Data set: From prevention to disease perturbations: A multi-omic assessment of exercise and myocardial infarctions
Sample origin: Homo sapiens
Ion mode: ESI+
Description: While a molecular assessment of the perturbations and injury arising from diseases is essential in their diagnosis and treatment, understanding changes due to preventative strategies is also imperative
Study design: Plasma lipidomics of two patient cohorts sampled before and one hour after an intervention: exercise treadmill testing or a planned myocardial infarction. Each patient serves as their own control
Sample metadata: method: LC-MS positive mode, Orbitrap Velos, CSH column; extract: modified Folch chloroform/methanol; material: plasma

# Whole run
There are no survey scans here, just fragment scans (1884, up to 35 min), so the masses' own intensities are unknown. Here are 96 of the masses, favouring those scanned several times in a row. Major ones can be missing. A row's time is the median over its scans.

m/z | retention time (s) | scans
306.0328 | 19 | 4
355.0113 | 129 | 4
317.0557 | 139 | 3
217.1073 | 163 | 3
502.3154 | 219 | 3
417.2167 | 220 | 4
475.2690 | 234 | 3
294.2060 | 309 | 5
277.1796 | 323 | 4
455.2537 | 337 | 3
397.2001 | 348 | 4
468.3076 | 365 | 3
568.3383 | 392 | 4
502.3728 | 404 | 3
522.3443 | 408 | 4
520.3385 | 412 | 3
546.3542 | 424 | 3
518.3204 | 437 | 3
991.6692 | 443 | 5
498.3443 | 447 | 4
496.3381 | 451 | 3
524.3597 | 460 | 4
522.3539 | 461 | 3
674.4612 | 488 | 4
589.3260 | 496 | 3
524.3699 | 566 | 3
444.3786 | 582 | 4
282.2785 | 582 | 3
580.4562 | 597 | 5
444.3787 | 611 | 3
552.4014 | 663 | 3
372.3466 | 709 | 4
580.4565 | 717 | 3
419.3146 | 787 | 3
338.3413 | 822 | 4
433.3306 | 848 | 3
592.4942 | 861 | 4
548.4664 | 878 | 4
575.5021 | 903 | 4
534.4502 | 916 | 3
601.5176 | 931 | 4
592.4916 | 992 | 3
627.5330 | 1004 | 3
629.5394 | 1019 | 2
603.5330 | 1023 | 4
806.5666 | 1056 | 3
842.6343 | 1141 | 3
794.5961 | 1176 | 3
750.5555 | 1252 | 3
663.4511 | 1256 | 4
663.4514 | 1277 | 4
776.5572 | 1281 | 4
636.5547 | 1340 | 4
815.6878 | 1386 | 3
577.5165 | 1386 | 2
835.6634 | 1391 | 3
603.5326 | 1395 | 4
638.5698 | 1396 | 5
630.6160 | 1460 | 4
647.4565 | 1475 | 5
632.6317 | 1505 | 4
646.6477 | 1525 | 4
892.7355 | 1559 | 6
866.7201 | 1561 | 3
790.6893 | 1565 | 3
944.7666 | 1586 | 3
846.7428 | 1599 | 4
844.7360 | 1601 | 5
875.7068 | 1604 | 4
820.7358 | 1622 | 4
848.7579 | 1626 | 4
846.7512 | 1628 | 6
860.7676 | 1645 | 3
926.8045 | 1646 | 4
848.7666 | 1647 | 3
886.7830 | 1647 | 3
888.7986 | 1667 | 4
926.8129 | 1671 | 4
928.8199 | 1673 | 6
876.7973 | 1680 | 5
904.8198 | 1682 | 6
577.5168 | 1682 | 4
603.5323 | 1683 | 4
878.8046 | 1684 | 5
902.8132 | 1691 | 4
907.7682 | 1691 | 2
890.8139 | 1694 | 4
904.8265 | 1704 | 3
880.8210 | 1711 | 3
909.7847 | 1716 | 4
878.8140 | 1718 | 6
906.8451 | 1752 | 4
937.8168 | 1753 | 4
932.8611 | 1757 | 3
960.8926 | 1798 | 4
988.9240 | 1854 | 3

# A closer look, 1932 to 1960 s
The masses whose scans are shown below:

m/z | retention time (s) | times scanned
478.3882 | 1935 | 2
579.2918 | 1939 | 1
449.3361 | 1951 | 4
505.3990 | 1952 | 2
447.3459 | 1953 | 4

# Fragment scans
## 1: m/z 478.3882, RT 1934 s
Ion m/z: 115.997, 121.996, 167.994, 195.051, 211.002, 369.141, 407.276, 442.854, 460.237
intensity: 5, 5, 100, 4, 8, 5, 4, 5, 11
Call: Tentative composition C29H52NO4+. This scan alone may not settle the call. Some main peaks are unassigned, so the spectrum may be mixed.

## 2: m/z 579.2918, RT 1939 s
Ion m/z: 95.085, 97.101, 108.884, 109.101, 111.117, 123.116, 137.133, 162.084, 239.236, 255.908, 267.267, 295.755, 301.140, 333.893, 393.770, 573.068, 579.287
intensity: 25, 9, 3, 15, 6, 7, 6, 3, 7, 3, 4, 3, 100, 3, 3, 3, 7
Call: Tentative composition C32H44NaO8+.
Assigned peaks: 95.085 = C7H11+; 97.101 = C7H13+; 109.101 = C8H13+; 111.117 = C8H15+; 123.116 = C9H15+; 137.133 = C10H17+; 239.236 = C16H31O+; 301.140 = C16H22NaO4+; 579.287 = precursor

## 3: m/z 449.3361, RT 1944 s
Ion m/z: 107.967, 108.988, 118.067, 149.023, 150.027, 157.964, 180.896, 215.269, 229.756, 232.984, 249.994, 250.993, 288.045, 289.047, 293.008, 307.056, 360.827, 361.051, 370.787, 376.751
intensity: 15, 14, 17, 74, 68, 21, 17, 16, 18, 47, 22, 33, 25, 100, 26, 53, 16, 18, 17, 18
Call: Tentative composition C26H45N2O4+. This scan alone may not settle the call.

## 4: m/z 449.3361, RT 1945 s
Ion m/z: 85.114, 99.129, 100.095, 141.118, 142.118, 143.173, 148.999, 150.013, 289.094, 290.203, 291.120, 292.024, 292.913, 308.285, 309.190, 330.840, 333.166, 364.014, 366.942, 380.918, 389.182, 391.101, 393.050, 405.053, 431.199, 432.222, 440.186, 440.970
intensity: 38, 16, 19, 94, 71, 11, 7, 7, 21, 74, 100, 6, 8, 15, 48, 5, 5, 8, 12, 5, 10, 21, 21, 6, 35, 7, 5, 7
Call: Tentative composition C26H45N2O4+. This scan alone may not settle the call. Some main peaks are unassigned, so the spectrum may be mixed.

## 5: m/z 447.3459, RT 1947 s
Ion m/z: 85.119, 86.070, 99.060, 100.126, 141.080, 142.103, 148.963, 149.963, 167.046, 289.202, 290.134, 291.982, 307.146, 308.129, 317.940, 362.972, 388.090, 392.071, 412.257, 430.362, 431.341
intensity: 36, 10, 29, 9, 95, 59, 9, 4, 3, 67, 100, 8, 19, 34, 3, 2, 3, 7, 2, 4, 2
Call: Tentative composition C28H47O4+. This scan alone may not settle the call. Some main peaks are unassigned, so the spectrum may be mixed.

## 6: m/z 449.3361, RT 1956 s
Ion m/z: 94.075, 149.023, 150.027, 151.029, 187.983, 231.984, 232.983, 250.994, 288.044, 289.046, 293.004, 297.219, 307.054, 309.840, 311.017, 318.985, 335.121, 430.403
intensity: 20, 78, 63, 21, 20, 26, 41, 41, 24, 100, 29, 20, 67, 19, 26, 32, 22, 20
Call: Tentative composition C26H45N2O4+. This scan alone may not settle the call.

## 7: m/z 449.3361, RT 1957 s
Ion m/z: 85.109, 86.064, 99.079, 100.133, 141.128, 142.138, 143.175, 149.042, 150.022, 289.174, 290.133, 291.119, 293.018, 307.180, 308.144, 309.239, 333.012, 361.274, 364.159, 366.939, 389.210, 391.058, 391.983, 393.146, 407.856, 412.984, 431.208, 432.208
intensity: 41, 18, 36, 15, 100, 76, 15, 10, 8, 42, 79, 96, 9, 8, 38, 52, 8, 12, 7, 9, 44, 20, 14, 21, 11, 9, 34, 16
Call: Tentative composition C26H45N2O4+. Some main peaks are unassigned, so the spectrum may be mixed.

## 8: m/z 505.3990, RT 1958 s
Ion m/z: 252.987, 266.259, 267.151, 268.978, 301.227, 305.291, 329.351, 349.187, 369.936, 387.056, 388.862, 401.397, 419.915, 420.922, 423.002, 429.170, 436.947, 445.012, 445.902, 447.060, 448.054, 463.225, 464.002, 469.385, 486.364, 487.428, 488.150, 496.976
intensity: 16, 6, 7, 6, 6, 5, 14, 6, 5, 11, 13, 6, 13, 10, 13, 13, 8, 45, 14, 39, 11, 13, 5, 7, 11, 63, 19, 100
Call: Tentative composition C30H53N2O4+. This scan alone may not settle the call. Some main peaks are unassigned, so the spectrum may be mixed.

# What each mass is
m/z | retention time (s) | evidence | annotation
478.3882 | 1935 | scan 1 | tentatively C29H52NO4+ (the spectrum may be mixed)
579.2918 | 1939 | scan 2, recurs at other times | tentatively C32H44NaO8+ (perhaps background, or a peak's tail)
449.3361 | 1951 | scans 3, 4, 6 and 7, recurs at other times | tentatively C26H45N2O4+ (perhaps background, or a peak's tail)
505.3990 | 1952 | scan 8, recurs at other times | tentatively C30H53N2O4+ (the spectrum may be mixed) (perhaps background, or a peak's tail)
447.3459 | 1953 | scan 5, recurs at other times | tentatively C28H47O4+ (the spectrum may be mixed) (perhaps background, or a peak's tail)